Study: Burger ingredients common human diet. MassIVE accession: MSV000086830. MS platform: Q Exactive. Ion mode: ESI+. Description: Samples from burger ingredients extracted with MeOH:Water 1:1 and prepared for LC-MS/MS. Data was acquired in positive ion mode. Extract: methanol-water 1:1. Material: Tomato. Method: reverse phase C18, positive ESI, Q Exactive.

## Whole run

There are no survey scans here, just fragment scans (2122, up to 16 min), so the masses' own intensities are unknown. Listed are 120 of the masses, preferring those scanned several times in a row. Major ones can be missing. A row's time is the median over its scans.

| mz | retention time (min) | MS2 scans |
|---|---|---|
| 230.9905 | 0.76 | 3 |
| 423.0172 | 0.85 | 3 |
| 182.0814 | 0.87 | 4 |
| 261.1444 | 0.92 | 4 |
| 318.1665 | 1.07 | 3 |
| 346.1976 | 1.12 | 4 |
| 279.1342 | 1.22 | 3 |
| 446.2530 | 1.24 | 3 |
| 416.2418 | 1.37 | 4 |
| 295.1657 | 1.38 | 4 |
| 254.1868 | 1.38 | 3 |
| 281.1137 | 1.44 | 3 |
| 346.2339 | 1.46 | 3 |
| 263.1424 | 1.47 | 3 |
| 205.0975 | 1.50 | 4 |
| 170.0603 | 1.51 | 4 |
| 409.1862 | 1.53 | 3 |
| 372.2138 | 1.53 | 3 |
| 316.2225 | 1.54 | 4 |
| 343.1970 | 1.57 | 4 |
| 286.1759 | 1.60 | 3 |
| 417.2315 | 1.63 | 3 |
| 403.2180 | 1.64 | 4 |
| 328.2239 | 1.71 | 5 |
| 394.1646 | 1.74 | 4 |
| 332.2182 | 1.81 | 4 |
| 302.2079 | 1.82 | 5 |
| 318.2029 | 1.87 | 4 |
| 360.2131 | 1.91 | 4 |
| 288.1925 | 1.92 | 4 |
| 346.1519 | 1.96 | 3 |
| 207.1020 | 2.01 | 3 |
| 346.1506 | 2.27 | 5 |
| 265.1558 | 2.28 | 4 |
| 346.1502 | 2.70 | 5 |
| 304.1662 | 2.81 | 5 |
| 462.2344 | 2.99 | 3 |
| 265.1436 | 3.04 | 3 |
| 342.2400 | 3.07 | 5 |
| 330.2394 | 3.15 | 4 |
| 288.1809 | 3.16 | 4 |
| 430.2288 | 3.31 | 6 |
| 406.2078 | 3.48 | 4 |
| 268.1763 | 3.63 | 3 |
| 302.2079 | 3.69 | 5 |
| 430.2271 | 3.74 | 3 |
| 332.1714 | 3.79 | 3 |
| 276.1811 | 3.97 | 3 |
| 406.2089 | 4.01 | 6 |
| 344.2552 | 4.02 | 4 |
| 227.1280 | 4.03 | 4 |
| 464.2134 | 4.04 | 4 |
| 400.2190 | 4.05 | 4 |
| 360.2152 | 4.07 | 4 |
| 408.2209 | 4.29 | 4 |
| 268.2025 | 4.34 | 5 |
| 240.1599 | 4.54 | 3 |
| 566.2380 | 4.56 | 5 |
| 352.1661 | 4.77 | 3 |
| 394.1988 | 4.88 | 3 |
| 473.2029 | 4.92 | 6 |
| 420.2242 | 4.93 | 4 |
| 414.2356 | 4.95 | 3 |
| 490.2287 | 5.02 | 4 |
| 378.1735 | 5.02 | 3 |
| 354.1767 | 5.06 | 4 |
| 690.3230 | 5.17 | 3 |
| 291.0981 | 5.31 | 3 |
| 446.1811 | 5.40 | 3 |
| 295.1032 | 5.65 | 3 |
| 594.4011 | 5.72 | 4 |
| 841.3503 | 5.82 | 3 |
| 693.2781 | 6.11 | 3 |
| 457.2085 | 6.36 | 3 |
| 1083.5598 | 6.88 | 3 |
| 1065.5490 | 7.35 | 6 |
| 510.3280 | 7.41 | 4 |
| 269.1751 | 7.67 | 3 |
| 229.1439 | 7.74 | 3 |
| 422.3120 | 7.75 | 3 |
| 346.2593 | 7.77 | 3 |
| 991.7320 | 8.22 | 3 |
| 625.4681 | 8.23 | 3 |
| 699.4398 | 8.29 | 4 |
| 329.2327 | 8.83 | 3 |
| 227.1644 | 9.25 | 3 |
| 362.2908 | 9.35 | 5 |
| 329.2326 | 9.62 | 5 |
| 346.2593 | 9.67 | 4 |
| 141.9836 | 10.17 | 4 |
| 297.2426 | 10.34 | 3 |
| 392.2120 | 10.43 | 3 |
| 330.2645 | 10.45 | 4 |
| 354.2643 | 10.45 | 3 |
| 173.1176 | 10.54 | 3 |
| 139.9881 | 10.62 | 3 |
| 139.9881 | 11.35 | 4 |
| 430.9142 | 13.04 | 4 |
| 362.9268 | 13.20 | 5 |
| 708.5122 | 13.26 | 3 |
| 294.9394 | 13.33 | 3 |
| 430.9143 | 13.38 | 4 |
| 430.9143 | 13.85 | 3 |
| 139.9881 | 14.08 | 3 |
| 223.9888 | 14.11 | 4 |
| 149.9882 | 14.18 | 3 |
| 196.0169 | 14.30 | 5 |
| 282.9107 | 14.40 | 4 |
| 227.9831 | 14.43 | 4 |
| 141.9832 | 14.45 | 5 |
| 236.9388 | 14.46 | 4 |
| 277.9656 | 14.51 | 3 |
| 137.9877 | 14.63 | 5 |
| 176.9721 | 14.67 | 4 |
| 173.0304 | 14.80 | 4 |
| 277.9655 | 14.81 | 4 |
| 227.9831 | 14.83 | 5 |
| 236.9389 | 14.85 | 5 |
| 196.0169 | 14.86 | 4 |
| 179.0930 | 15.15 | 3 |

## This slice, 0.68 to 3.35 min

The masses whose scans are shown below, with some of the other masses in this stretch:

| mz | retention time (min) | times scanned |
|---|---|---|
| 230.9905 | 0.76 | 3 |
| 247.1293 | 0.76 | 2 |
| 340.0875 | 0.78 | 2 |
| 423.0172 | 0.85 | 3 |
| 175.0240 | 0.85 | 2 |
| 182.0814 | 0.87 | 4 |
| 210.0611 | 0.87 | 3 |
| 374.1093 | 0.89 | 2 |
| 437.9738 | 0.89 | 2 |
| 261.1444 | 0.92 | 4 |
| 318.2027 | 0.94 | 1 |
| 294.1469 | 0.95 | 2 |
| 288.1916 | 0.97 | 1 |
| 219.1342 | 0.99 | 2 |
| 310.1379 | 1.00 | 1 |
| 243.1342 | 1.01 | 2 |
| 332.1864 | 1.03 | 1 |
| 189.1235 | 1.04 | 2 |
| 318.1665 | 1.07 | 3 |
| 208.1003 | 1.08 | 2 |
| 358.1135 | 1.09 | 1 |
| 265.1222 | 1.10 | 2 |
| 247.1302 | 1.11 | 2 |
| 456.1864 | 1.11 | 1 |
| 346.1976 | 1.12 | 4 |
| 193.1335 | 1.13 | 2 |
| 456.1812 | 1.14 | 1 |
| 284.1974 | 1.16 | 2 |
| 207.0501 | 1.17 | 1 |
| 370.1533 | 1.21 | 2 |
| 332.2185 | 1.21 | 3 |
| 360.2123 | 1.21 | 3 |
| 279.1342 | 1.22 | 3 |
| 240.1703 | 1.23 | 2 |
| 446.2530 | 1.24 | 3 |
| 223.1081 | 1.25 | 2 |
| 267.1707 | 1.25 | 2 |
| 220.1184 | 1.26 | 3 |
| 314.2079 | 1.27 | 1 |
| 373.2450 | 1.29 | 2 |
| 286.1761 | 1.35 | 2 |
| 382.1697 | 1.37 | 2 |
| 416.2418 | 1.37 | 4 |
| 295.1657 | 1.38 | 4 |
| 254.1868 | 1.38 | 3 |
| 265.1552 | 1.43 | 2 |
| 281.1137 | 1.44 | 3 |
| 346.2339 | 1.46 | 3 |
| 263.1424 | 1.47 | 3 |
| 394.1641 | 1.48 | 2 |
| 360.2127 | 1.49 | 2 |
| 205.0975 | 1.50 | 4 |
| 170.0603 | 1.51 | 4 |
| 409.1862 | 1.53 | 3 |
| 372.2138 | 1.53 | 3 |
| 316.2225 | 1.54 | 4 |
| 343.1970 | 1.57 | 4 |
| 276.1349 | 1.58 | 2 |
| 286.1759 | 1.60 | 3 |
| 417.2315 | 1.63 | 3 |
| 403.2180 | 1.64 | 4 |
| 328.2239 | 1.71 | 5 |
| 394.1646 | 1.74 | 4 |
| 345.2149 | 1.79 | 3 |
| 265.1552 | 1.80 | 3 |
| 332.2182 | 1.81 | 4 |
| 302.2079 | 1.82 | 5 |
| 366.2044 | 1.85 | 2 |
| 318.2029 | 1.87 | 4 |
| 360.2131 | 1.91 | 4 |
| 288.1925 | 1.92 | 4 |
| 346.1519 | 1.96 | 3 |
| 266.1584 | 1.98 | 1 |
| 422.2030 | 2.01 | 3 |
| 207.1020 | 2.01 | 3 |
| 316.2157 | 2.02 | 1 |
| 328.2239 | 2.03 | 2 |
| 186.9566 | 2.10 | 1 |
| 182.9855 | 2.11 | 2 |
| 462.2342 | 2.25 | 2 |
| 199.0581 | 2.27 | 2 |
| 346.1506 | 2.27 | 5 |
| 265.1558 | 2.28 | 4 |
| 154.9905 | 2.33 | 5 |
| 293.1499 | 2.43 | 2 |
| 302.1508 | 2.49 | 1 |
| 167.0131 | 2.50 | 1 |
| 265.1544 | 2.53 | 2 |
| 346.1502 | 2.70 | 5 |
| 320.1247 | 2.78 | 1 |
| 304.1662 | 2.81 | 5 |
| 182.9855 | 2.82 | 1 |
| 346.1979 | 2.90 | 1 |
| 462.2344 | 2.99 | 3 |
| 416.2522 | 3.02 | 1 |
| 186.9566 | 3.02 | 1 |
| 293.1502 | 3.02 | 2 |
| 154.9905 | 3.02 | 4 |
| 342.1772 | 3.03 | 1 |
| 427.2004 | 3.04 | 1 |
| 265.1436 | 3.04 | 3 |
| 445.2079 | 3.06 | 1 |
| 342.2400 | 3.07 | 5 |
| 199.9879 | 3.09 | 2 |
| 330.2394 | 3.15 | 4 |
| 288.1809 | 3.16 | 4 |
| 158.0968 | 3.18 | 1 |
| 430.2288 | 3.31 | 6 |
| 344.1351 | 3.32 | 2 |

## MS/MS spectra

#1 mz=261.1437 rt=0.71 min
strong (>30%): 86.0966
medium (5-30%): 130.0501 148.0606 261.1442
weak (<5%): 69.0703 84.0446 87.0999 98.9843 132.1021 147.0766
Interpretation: [M+H]+, C11H20N2O5, CC(C)CC(N)C(=O)NC(CCC(=O)O)C(=O)O, Leu-Glu [level 2] The isomer Isoleucylglutamate (CCC(C)C(N)C(=O)NC(CCC(=O)O)C(=O)O) fits about as well. (Organic acids and derivatives > Carboxylic acids and derivatives).
Annotated peaks:
- 69.0703 = C5H9+ loss of C6H12N2O5
- 84.0446 = C4H6NO+ loss of C7H15NO4
- 86.0966 = C5H12N+ loss of C6H9NO5
- 130.0501 = C5H8NO3+ loss of C6H13NO2
- 147.0766 = C5H11N2O3+ loss of C6H10O2
- 148.0606 = C5H10NO4+ loss of C6H11NO
- 261.1442 = precursor

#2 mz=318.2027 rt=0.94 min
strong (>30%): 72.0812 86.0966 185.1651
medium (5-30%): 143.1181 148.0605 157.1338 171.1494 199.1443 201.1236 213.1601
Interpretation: Likely formula C14H27N3O5 ([M+H]+, ion C14H28N3O5+). Likely class: Polypeptides.
Annotated peaks:
- 72.0812 = C4H10N+
- 86.0966 = C5H12N+
- 143.1181 = C7H15N2O+ loss of C7H13NO4
- 148.0605 = C5H10NO4+ loss of C9H18N2O
- 157.1338 = C8H17N2O+ loss of C6H11NO4
- 171.1494 = C9H19N2O+ loss of C5H9NO4
- 185.1651 = C10H21N2O+ loss of C4H7NO4
- 199.1443 = C10H19N2O2+ loss of C4H9NO3
- 201.1236 = C9H17N2O3+ loss of C5H11NO2
- 213.1601 = C11H21N2O2+ loss of C3H7NO3

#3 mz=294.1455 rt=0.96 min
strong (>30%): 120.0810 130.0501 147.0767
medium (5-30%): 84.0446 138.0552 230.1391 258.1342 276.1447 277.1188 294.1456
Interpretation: Tentative: Phe-Gln (C14H19N3O4, [M+H]+), NC(=O)CCC(NC(=O)C(N)Cc1ccccc1)C(=O)O, or a close isomer. (Organic acids and derivatives / Carboxylic acids and derivatives).
Annotated peaks:
- 84.0446 = C4H6NO+
- 120.0810 = C8H10N+ loss of C6H10N2O4
- 130.0501 = C5H8NO3+ loss of C9H12N2O
- 138.0552 = C7H8NO2+ loss of C7H12N2O2
- 147.0767 = C5H11N2O3+ loss of C9H9NO
- 277.1188 = C14H17N2O4+ loss of NH3
- 294.1456 = precursor

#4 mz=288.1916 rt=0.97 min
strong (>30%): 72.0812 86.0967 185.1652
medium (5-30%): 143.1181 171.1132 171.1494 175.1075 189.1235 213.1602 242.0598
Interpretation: Likely formula C13H25N3O4 ([M+H]+, ion C13H26N3O4+). Likely class: Polypeptides.
Annotated peaks:
- 72.0812 = C4H10N+
- 86.0967 = C5H12N+
- 143.1181 = C7H15N2O+ loss of C6H11NO3
- 171.1132 = C8H15N2O2+ loss of C5H11NO2
- 171.1494 = C9H19N2O+ loss of C4H7NO3
- 175.1075 = C7H15N2O3+ loss of C6H11NO
- 185.1652 = C10H21N2O+ loss of C3H5NO3
- 189.1235 = C8H17N2O3+ loss of C5H9NO
- 213.1602 = C11H21N2O2+ loss of C2H5NO2
Candidates for C13H25N3O4 [M+H]+, with the chance of each:
- Ile-Val-Gly, CCC(C)C(N)C(=O)NC(C(=O)NCC(=O)O)C(C)C (0.43)
- Val-Ile-Gly, CCC(C)C(NC(=O)C(N)C(C)C)C(=O)NCC(=O)O (0.04)
- not listed (0.53)

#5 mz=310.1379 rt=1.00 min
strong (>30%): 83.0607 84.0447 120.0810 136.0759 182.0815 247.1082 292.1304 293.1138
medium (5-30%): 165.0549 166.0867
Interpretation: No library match. No formula scored well. Low-mass fragments fit 166.0867 C9H12NO2+, 136.0759 C8H10NO+, 120.0810 C8H10N+, 84.0447 C4H6NO+, 83.0607 C4H7N2+. Possible markers: 136.0759 (tyrosine immonium), 120.0810 (phenylalanine immonium), 84.0447 (glutamate or glutamine fragment).

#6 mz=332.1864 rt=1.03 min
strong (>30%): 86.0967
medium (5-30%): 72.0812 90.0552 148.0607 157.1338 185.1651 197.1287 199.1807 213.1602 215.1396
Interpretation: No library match. No formula scored well. Low-mass fragments fit 157.1338 C8H17N2O+, 148.0607 C5H10NO4+, 90.0552 C3H8NO2+, 86.0967 C5H12N+, 72.0812 C4H10N+. Possible markers: 86.0967 (leucine or isoleucine immonium).

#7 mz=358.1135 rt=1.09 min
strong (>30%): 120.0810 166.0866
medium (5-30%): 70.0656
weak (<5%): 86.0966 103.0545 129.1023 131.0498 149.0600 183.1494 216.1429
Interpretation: Likely formula C15H19NO9 ([M+H]+, ion C15H20NO9+). Likely class: Carboxylic acids and derivatives.
Annotated peaks:
- 70.0656 = C4H8N+
- 120.0810 = C8H10N+
- 166.0866 = C9H12NO2+ loss of C6H8O7
Candidates for C15H19NO9 [M+H]+, with the chance of each:
- O=C(O)C(Cc1ccccc1)NC(=O)C(O)C(O)C(O)C(O)C(=O)O (in silico) (0.17)
- not listed (0.83)

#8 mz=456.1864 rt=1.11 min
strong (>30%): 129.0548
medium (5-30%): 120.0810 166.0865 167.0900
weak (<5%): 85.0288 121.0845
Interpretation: Best ion formula, uncertain: C21H30NO10+.
Annotated peaks:
- 129.0548 = C6H9O3+
- 166.0865 = C9H12NO2+

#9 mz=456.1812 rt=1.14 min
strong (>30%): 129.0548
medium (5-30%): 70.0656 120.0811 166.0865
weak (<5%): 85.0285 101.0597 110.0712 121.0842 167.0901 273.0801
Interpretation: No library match. Tentative formulas, best first: C20H30N3O7S+ 0.12. Low-mass fragments fit 129.0548 C6H9O3+, 120.0811 C8H10N+, 70.0656 C4H8N+. Possible markers: 120.0811 (phenylalanine immonium).

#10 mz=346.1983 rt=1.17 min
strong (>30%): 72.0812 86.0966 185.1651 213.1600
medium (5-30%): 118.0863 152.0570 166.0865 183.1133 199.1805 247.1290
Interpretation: [M+H]+ of C15H27N3O6; a weak lead is Leu-Asp-Val, CC(C)CC(N)C(=O)NC(CC(=O)O)C(=O)NC(C(=O)O)C(C)C or something close to it. Likely class: Polypeptides.
Annotated peaks:
- 72.0812 = C4H10N+
- 86.0966 = C5H12N+
- 118.0863 = C5H12NO2+
- 166.0865 = C9H12NO2+ loss of C6H16N2O4
- 183.1133 = C9H15N2O2+ loss of C6H13NO4
- 185.1651 = C10H21N2O+ loss of C5H7NO5
- 199.1805 = C11H23N2O+ loss of C4H5NO5
- 213.1600 = C11H21N2O2+ loss of C4H7NO4
- 247.1290 = C10H19N2O5+ loss of C5H9NO

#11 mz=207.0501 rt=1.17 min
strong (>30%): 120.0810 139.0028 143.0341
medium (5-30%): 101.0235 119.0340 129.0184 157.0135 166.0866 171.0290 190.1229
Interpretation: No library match. No formula scored well. Neutral losses: 2 H2O to 171.0290, CH2O2 + H2O to 143.0341. Low-mass fragments fit 143.0341 C6H7O4+, 129.0184 C5H5O4+, 119.0340 C4H7O4+, 101.0235 C4H5O3+.

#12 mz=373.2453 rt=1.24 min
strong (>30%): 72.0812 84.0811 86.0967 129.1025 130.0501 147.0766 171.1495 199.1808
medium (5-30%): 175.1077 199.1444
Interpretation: [M+H]+ of C17H32N4O5; a weak lead is Ile-Ile-Gln, CCC(C)C(N)C(=O)NC(C(=O)NC(CCC(N)=O)C(=O)O)C(C)CC or something close to it.
Annotated peaks:
- 72.0812 = C4H10N+
- 84.0811 = C5H10N+
- 86.0967 = C5H12N+
- 129.1025 = C6H13N2O+
- 130.0501 = C5H8NO3+
- 147.0766 = C5H11N2O3+
- 171.1495 = C9H19N2O+
- 175.1077 = C7H15N2O3+ loss of C10H18N2O2
- 199.1444 = C10H19N2O2+ loss of C7H14N2O3
- 199.1808 = C11H23N2O+ loss of C6H10N2O4
Candidates for C17H32N4O5 [M+H]+, with the chance of each:
- Ile-Ile-Gln, CCC(C)C(N)C(=O)NC(C(=O)NC(CCC(N)=O)C(=O)O)C(C)CC (0.16)
- Ile-Leu-Gln, CCC(C)C(N)C(=O)NC(CC(C)C)C(=O)NC(CCC(N)=O)C(=O)O (0.05)
- Leu-Ile-Gln, CCC(C)C(NC(=O)C(N)CC(C)C)C(=O)NC(CCC(N)=O)C(=O)O (0.04)
- Leu-Leu-Gln, CC(C)CC(N)C(=O)NC(CC(C)C)C(=O)NC(CCC(N)=O)C(=O)O (0.04)
- not listed (0.71)

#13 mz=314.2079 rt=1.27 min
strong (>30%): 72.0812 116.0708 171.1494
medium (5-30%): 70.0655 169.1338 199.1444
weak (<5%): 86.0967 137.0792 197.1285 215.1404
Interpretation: [M+H]+ of C15H27N3O4; a weak lead is Val-Val-Pro, CC(C)C(N)C(=O)NC(C(=O)N1CCCC1C(=O)O)C(C)C or something close to it. Likely class: Carboxylic acids and derivatives.
Annotated peaks:
- 70.0655 = C4H8N+
- 72.0812 = C4H10N+
- 116.0708 = C5H10NO2+ loss of C10H18N2O2
- 169.1338 = C9H17N2O+ loss of C6H11NO3
- 171.1494 = C9H19N2O+ loss of C6H9NO3
- 199.1444 = C10H19N2O2+ loss of C5H9NO2

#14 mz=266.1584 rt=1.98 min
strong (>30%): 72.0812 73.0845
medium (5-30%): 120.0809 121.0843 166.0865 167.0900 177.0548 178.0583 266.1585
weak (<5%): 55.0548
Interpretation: [M+H]+ of C14H20N2O3; probably Valylphenylalanine, CC(C)C(N)C(=O)NC(Cc1ccccc1)C(=O)O or a near isomer. Likely class: Carboxylic acids and derivatives. What was isolated is the M+1 isotope of that ion.

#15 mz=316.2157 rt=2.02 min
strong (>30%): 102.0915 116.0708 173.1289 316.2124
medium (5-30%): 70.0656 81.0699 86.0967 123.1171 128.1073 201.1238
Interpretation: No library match. No formula scored well. Low-mass fragments fit 128.1073 C7H14NO+, 123.1171 C9H15+, 116.0708 C5H10NO2+, 102.0915 C5H12NO+, 86.0967 C5H12N+, 81.0699 C6H9+, 70.0656 C4H8N+.

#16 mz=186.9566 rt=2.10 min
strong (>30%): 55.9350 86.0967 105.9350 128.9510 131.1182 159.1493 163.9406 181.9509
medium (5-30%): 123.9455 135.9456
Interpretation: Likely inorganic or metal-containing ion.

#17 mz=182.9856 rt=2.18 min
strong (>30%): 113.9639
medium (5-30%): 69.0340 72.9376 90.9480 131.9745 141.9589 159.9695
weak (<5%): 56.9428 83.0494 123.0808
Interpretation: Likely inorganic or metal-containing ion.

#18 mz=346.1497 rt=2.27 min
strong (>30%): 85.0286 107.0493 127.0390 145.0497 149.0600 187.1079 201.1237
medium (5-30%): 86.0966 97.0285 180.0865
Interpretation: Best ion formula, uncertain: C15H24NO8+. This scan alone may not settle the call.
Annotated peaks:
- 85.0286 = C4H5O2+
- 97.0285 = C5H5O2+
- 107.0493 = C7H7O+
- 127.0390 = C6H7O3+
- 145.0497 = C6H9O4+
- 149.0600 = C9H9O2+ loss of C6H15NO6
- 180.0865 = C6H14NO5+ loss of C9H10O3

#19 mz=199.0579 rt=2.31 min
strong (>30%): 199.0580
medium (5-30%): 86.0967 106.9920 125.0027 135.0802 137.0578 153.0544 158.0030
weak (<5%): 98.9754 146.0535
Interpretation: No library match. No formula scored well.

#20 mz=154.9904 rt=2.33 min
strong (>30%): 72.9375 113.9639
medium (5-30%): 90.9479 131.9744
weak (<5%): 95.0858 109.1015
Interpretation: Likely inorganic or metal-containing ion.

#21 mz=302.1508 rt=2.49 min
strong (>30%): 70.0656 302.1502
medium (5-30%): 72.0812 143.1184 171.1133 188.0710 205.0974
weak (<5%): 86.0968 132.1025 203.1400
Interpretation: [M+H]+ of C16H19N3O3; probably prolyltryptophan, O=C(O)C(Cc1c[nH]c2ccccc12)NC(=O)C1CCCN1 or a near isomer. Likely class: Carboxylic acids and derivatives.
Annotated peaks:
- 70.0656 = C4H8N+
- 72.0812 = C4H10N+
- 143.1184 = C7H15N2O+ loss of C9H5NO2
- 171.1133 = C8H15N2O2+ loss of C8H5NO
- 188.0710 = C11H10NO2+ loss of C5H10N2O
- 205.0974 = C11H13N2O2+ loss of C5H7NO
- 302.1502 = precursor

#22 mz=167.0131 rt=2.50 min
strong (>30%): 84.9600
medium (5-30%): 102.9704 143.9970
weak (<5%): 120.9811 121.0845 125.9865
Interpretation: Likely inorganic or metal-containing ion.

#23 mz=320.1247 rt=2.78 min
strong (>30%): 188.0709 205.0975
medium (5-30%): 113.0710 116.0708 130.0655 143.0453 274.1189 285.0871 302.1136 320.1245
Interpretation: [M+H]+ of C15H17N3O5; a weak lead is aspartyltryptophan, NC(CC(=O)O)C(=O)NC(Cc1c[nH]c2ccccc12)C(=O)O or something close to it. Likely class: Carboxylic acids and derivatives.
Annotated peaks:
- 113.0710 = C5H9N2O+
- 116.0708 = C5H10NO2+
- 130.0655 = C9H8N+ loss of C6H10N2O5
- 143.0453 = C5H7N2O3+ loss of C10H11NO2
- 188.0709 = C11H10NO2+ loss of C4H8N2O3
- 205.0975 = C11H13N2O2+ loss of C4H5NO3
- 274.1189 = C14H16N3O3+ loss of CH2O2
- 285.0871 = C15H13N2O4+ loss of H2O + NH3
- 302.1136 = C15H16N3O4+ loss of H2O
- 320.1245 = precursor

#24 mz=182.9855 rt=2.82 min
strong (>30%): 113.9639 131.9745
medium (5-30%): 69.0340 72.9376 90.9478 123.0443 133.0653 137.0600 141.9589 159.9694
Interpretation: Likely inorganic or metal-containing ion.

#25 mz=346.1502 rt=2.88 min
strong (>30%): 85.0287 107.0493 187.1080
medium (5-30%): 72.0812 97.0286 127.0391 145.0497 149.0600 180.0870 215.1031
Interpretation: The ion is C15H24NO8+. Likely class: Organooxygen compounds.
Annotated peaks:
- 85.0287 = C4H5O2+
- 97.0286 = C5H5O2+
- 107.0493 = C7H7O+
- 127.0391 = C6H7O3+
- 145.0497 = C6H9O4+
- 149.0600 = C9H9O2+ loss of C6H15NO6
- 180.0870 = C6H14NO5+ loss of C9H10O3

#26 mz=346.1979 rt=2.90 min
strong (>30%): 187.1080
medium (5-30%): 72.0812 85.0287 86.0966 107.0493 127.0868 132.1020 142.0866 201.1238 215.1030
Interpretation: [M+H]+ of C15H27N3O6; a weak lead is Asp-Val-Leu, CC(C)CC(NC(=O)C(NC(=O)C(N)CC(=O)O)C(C)C)C(=O)O or something close to it. Likely class: Polypeptides.
Annotated peaks:
- 72.0812 = C4H10N+
- 85.0287 = C4H5O2+
- 86.0966 = C5H12N+
- 107.0493 = C7H7O+
- 127.0868 = C6H11N2O+
- 132.1020 = C6H14NO2+
- 142.0866 = C7H12NO2+
- 187.1080 = C8H15N2O3+ loss of C7H13NO3
- 201.1238 = C9H17N2O3+ loss of C6H11NO3
- 215.1030 = C9H15N2O4+ loss of C6H13NO2
Candidates for C15H27N3O6 [M+H]+, with the chance of each:
- Asp-Val-Leu, CC(C)CC(NC(=O)C(NC(=O)C(N)CC(=O)O)C(C)C)C(=O)O (0.29)
- Asp-Val-Ile, CCC(C)C(NC(=O)C(NC(=O)C(N)CC(=O)O)C(C)C)C(=O)O (0.12)
- not listed (0.59)

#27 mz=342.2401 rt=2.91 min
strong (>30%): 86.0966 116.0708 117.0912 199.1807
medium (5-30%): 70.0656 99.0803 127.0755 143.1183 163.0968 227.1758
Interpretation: [M+H]+ of C17H31N3O4; a weak lead is Ile-Ile-Pro, CCC(C)C(N)C(=O)NC(C(=O)N1CCCC1C(=O)O)C(C)CC or something close to it. Likely class: Carboxylic acids and derivatives.
Annotated peaks:
- 70.0656 = C4H8N+
- 86.0966 = C5H12N+
- 99.0803 = C6H11O+
- 116.0708 = C5H10NO2+
- 117.0912 = C6H13O2+
- 127.0755 = C7H11O2+
- 143.1183 = C7H15N2O+ loss of C10H17NO3
- 163.0968 = C7H15O4+ loss of C10H17N3
- 199.1807 = C11H23N2O+ loss of C6H9NO3
- 227.1758 = C12H23N2O2+ loss of C5H9NO2
Candidates for C17H31N3O4 [M+H]+, with the chance of each:
- Ile-Ile-Pro, CCC(C)C(N)C(=O)NC(C(=O)N1CCCC1C(=O)O)C(C)CC (0.25)
- Ile-Leu-Pro, CCC(C)C(N)C(=O)NC(CC(C)C)C(=O)N1CCCC1C(=O)O (0.08)
- Leu-Ile-Pro, CCC(C)C(NC(=O)C(N)CC(C)C)C(=O)N1CCCC1C(=O)O (0.05)
- Leu-Leu-Pro, CC(C)CC(N)C(=O)NC(CC(C)C)C(=O)N1CCCC1C(=O)O (0.05)
- not listed (0.57)

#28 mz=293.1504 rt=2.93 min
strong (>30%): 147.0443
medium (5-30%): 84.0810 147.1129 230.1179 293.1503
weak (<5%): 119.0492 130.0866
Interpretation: Likely formula C15H20N2O4 ([M+H]+, ion C15H21N2O4+). Likely class: Cinnamic acids and derivatives.
Annotated peaks:
- 84.0810 = C5H10N+
- 147.0443 = C9H7O2+ loss of C6H14N2O2
- 147.1129 = C6H15N2O2+ loss of C9H6O2
- 230.1179 = C14H16NO2+ loss of CH5NO2
- 293.1503 = precursor
Candidates for C15H20N2O4 [M+H]+, with the chance of each:
- NC(CCCCNC(=O)C=Cc1ccc(O)cc1)C(=O)O (in silico) (0.25)
- not listed (0.75)

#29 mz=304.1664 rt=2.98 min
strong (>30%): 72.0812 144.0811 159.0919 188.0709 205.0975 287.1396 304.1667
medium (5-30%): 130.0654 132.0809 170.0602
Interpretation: Level 3: C16H21N3O3 | [M+H]+ | Val-trp or isomer | CC(C)C(N)C(=O)NC(Cc1c[nH]c2ccccc12)C(=O)O. Belongs to Organic acids and derivatives / Carboxylic acids and derivatives.
Annotated peaks:
- 72.0812 = C4H10N+
- 130.0654 = C9H8N+ loss of C7H14N2O3
- 132.0809 = C9H10N+ loss of C7H12N2O3
- 144.0811 = C10H10N+ loss of C6H12N2O3
- 159.0919 = C10H11N2+ loss of C6H11NO3
- 170.0602 = C11H8NO+ loss of C5H14N2O2
- 188.0709 = C11H10NO2+ loss of C5H12N2O
- 205.0975 = C11H13N2O2+ loss of C5H9NO
- 287.1396 = C16H19N2O3+ loss of NH3
- 304.1667 = precursor

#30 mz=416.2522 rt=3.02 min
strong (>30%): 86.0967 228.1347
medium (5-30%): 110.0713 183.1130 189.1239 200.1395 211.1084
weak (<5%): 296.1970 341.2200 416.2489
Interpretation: Likely formula C18H33N5O6 ([M+H]+, ion C18H34N5O6+).
Annotated peaks:
- 86.0967 = C5H12N+
- 110.0713 = C5H8N3+
- 183.1130 = C9H15N2O2+
- 189.1239 = C8H17N2O3+
- 200.1395 = C9H18N3O2+
- 211.1084 = C10H15N2O3+
- 228.1347 = C10H18N3O3+ loss of C8H16N2O3
- 296.1970 = C15H26N3O3+ loss of C3H8N2O3
- 416.2489 = precursor

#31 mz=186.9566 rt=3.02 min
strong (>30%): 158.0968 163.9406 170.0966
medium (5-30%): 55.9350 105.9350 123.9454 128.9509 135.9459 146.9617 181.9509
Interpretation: Likely inorganic or metal-containing ion.

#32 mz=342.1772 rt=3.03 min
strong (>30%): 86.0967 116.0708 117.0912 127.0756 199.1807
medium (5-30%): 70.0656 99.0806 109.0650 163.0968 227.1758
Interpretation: The ion is C13H28NO9+.
Annotated peaks:
- 99.0806 = C6H11O+
- 109.0650 = C7H9O+
- 117.0912 = C6H13O2+
- 127.0756 = C7H11O2+
- 163.0968 = C7H15O4+ loss of C6H13NO5

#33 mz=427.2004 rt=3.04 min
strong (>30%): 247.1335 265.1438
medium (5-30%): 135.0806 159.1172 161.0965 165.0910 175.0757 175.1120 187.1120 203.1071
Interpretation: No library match. Tentative formulas, best first: C18H35O9S+ 0.13. Low-mass fragments fit 159.1172 C12H15+, 135.0806 C9H11O+.

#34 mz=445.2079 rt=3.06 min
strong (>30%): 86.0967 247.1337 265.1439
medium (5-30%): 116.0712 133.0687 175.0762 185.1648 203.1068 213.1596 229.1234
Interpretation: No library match. No formula scored well. Neutral losses: C6H12O6 to 265.1439. Low-mass fragments fit 116.0712 C5H10NO2+, 86.0967 C5H12N+. Possible markers: 86.0967 (leucine or isoleucine immonium).

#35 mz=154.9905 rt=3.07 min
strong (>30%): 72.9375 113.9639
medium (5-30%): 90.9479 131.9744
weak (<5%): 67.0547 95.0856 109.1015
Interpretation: Likely inorganic or metal-containing ion.

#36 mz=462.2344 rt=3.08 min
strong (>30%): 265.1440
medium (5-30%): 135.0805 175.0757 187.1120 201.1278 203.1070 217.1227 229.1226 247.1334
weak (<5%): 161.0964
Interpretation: Likely formula C21H32O10 ([M+NH4]+, ion C21H36NO10+).
Annotated peaks:
- 135.0805 = C9H11O+
- 161.0964 = C11H13O+
- 175.0757 = C11H11O2+
- 187.1120 = C13H15O+
- 201.1278 = C14H17O+
- 203.1070 = C13H15O2+
- 217.1227 = C14H17O2+
- 229.1226 = C15H17O2+
- 247.1334 = C15H19O3+
- 265.1440 = C15H21O4+ loss of C6H15NO6
Candidates for C21H32O10 [M+NH4]+, with the chance of each:
- dihydrophaseic acid 4-O-glucoside, CC(C=CC1(O)C2(C)COC1(C)CC(OC1OC(CO)C(O)C(O)C1O)C2)=CC(=O)O (0.20)
- CC1C2(OC3OC(CO)C(O)C(O)C3O)CC34CC(=O)OC3(CC(O)C4C)C1(C)CO2 (0.05)
- not listed (0.75)

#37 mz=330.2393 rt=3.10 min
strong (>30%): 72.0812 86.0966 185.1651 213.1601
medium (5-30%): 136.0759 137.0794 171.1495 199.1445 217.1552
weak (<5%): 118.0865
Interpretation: [M+H]+ of C16H31N3O4; a weak lead is Val-Val-Ile, CCC(C)C(NC(=O)C(NC(=O)C(N)C(C)C)C(C)C)C(=O)O or something close to it.
Annotated peaks:
- 72.0812 = C4H10N+
- 86.0966 = C5H12N+
- 136.0759 = C8H10NO+
- 171.1495 = C9H19N2O+ loss of C7H13NO3
- 185.1651 = C10H21N2O+ loss of C6H11NO3
- 199.1445 = C10H19N2O2+ loss of C6H13NO2
- 213.1601 = C11H21N2O2+ loss of C5H11NO2
- 217.1552 = C10H21N2O3+ loss of C6H11NO
Candidates for C16H31N3O4 [M+H]+, with the chance of each:
- Val-Val-Ile, CCC(C)C(NC(=O)C(NC(=O)C(N)C(C)C)C(C)C)C(=O)O (0.21)
- Val-Ile-Val, CCC(C)C(NC(=O)C(N)C(C)C)C(=O)NC(C(=O)O)C(C)C (0.13)
- not listed (0.66)

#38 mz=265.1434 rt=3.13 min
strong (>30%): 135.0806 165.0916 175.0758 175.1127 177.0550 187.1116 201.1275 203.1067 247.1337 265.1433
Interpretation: Level 4: C15H21O4+.
Annotated peaks:
- 135.0806 = C9H11O+ loss of C6H10O3
- 165.0916 = C10H13O2+ loss of C5H8O2
- 175.0758 = C11H11O2+ loss of C4H10O2
- 175.1127 = C12H15O+ loss of C3H6O3
- 177.0550 = C10H9O3+ loss of C5H12O
- 187.1116 = C13H15O+ loss of C2H6O3
- 201.1275 = C14H17O+ loss of CH2O2 + H2O
- 203.1067 = C13H15O2+ loss of C2H6O2
- 247.1337 = C15H19O3+ loss of H2O
- 265.1433 = precursor

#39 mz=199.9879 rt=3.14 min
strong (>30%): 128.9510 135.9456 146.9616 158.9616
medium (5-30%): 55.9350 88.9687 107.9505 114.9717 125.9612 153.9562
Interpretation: Likely inorganic or metal-containing ion.

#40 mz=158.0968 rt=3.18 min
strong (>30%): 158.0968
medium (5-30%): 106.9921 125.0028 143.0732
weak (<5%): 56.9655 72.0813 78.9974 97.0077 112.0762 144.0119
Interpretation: The ion is C11H12N+. Possibly formed in the source.

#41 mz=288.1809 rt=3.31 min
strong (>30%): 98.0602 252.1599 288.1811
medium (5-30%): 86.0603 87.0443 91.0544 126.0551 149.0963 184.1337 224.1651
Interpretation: The ion is C14H26NO5+.
Annotated peaks:
- 86.0603 = C4H8NO+
- 87.0443 = C4H7O2+
- 91.0544 = C7H7+
- 98.0602 = C5H8NO+ loss of C9H18O4
- 126.0551 = C6H8NO2+ loss of C8H18O3
- 149.0963 = C10H13O+
- 184.1337 = C10H18NO2+ loss of C4H8O3
- 224.1651 = C13H22NO2+ loss of CH2O2 + H2O
- 252.1599 = C14H22NO3+ loss of 2 H2O
- 288.1811 = precursor

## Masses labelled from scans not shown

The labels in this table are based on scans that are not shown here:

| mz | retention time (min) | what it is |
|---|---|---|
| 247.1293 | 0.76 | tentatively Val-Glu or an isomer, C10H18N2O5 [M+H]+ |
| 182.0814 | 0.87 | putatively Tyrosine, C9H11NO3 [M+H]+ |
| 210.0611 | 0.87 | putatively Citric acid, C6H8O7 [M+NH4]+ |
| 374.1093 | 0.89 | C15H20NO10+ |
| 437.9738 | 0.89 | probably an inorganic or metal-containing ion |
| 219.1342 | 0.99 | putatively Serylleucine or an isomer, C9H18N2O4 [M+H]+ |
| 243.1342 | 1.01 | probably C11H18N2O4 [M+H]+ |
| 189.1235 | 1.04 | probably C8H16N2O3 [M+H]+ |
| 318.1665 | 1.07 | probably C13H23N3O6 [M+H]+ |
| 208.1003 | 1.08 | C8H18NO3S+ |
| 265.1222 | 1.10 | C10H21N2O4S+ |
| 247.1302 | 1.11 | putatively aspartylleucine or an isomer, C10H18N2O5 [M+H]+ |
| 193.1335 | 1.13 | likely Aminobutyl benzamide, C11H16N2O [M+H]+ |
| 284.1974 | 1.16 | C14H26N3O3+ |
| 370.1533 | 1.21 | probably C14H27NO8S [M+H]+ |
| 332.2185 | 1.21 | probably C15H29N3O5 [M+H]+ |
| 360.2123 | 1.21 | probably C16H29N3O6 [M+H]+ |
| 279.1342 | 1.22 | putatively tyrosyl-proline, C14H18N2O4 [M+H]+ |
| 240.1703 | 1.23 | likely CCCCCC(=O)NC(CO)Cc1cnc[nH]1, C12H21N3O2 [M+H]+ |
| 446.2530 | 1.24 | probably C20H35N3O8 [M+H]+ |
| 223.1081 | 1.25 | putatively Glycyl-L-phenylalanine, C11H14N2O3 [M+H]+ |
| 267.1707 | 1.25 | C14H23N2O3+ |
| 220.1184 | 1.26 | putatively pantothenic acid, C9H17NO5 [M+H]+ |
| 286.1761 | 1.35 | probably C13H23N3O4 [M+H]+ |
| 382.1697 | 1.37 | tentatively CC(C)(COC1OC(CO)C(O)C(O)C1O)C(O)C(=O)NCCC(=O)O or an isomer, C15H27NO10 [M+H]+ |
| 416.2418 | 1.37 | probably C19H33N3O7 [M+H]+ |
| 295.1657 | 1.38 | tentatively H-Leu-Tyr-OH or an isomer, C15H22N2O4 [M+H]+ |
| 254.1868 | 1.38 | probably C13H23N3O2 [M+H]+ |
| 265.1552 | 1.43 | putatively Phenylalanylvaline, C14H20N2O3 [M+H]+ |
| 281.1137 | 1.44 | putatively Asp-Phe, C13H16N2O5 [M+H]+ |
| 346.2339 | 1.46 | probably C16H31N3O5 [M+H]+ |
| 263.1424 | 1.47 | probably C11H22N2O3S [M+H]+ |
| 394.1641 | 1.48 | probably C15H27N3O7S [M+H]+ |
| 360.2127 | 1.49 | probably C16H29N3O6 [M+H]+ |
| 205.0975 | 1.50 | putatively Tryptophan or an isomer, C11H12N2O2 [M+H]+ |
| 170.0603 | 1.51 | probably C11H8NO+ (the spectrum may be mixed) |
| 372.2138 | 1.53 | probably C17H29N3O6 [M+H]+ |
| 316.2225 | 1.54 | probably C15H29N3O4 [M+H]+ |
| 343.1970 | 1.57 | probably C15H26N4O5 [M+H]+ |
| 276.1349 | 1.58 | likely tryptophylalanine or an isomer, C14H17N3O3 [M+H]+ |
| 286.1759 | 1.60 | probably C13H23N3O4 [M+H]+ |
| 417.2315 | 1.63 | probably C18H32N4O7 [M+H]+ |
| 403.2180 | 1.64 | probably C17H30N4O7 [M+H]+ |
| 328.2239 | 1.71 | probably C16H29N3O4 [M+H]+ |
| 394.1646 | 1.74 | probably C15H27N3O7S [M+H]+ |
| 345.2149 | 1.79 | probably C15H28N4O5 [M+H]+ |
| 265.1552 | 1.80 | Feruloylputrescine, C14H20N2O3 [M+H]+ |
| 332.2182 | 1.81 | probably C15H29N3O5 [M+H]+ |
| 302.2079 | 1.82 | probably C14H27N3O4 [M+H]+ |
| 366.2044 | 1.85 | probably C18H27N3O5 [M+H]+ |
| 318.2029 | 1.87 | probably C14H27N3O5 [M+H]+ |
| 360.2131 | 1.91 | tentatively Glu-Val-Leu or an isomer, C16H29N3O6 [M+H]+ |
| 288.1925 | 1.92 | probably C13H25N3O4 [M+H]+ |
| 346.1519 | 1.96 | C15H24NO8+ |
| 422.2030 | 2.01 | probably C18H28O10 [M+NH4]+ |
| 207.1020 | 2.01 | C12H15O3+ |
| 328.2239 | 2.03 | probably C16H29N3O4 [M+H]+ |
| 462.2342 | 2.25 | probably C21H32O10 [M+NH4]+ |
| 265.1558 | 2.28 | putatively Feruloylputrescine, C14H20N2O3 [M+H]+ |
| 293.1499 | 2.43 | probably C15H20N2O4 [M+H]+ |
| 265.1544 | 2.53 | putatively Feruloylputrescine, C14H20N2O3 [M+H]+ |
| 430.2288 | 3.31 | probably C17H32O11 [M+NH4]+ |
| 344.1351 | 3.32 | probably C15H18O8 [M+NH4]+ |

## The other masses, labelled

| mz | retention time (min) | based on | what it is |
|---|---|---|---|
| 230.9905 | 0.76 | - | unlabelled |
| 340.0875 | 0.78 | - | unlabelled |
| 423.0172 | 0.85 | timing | probably [2M+K]+ of the molecule that gives 210.0611 (putatively Citric acid) |
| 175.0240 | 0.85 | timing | probably [M+H-H2O]+ of the molecule that gives 210.0611 (putatively Citric acid) |
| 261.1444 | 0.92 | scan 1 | putatively Leu-Glu or an isomer, C11H20N2O5 [M+H]+ |
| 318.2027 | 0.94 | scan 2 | probably C14H27N3O5 [M+H]+ |
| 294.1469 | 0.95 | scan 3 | tentatively Phe-Gln or an isomer, C14H19N3O4 [M+H]+ |
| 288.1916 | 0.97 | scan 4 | probably C13H25N3O4 [M+H]+ |
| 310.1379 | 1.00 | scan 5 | unlabelled |
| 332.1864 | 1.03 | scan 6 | unlabelled |
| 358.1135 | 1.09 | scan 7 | probably C15H19NO9 [M+H]+ |
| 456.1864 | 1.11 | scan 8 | tentatively C21H30NO10+ |
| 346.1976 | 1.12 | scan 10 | tentatively Leu-Asp-Val or an isomer, C15H27N3O6 [M+H]+ |
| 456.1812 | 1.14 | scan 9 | unlabelled |
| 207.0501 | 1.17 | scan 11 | unlabelled |
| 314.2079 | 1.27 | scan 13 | tentatively Val-Val-Pro or an isomer, C15H27N3O4 [M+H]+ |
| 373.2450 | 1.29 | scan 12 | tentatively Ile-Ile-Gln or an isomer, C17H32N4O5 [M+H]+ |
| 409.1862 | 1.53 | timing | probably [2M+H]+ of the molecule that gives 205.0975 (putatively Tryptophan or an isomer) |
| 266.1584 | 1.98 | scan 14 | perhaps an isotope peak of C14H21N2O3+ |
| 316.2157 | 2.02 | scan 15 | unlabelled |
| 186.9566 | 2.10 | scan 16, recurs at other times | probably an inorganic or metal-containing ion (perhaps background, or a peak's tail) |
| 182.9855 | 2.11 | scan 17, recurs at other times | probably an inorganic or metal-containing ion (perhaps background, or a peak's tail) |
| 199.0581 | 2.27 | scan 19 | unlabelled |
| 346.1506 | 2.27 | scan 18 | tentatively C15H24NO8+ |
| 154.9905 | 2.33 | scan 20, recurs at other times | probably an inorganic or metal-containing ion (perhaps background, or a peak's tail) |
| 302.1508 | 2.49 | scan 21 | likely prolyltryptophan or an isomer, C16H19N3O3 [M+H]+ |
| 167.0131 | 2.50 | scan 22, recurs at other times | probably an inorganic or metal-containing ion (perhaps background, or a peak's tail) |
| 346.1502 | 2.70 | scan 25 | C15H24NO8+ |
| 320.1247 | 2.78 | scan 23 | tentatively aspartyltryptophan or an isomer, C15H17N3O5 [M+H]+ |
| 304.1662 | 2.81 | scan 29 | tentatively Val-trp or an isomer, C16H21N3O3 [M+H]+ |
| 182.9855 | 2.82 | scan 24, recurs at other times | probably an inorganic or metal-containing ion (perhaps background, or a peak's tail) |
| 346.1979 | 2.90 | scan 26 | tentatively Asp-Val-Leu or an isomer, C15H27N3O6 [M+H]+ |
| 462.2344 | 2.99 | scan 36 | probably C21H32O10 [M+NH4]+ |
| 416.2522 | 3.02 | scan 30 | probably C18H33N5O6 [M+H]+ |
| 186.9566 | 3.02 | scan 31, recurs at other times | probably an inorganic or metal-containing ion (perhaps background, or a peak's tail) |
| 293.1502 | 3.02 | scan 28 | probably C15H20N2O4 [M+H]+ |
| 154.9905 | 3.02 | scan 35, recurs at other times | probably an inorganic or metal-containing ion (perhaps background, or a peak's tail) |
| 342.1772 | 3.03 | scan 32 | C13H28NO9+ |
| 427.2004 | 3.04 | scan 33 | unlabelled |
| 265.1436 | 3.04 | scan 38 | C15H21O4+ |
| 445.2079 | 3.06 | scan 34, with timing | probably [M+H]+ of the molecule that gives 462.2344 (C21H32O10) |
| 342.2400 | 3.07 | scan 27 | tentatively Ile-Ile-Pro or an isomer, C17H31N3O4 [M+H]+ |
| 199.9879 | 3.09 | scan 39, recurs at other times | probably an inorganic or metal-containing ion (perhaps background, or a peak's tail) |
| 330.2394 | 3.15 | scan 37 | tentatively Val-Val-Ile or an isomer, C16H31N3O4 [M+H]+ |
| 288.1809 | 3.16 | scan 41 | C14H26NO5+ |
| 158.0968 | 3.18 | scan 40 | probably C11H12N+ |

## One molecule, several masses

- At 0.87 min, 3 masses probably come from one molecule, putatively Citric acid (C6H8O7): 210.0611 [M+NH4]+, 175.0240 [M+H-H2O]+ and 423.0172 [2M+K]+.
- At 1.50 min, 2 masses probably come from one molecule, putatively Tryptophan or an isomer (C11H12N2O2): 205.0975 [M+H]+ and 409.1862 [2M+H]+.
- At 2.99 min, 2 masses probably come from one molecule, C21H32O10: 462.2344 [M+NH4]+ and 445.2079 [M+H]+.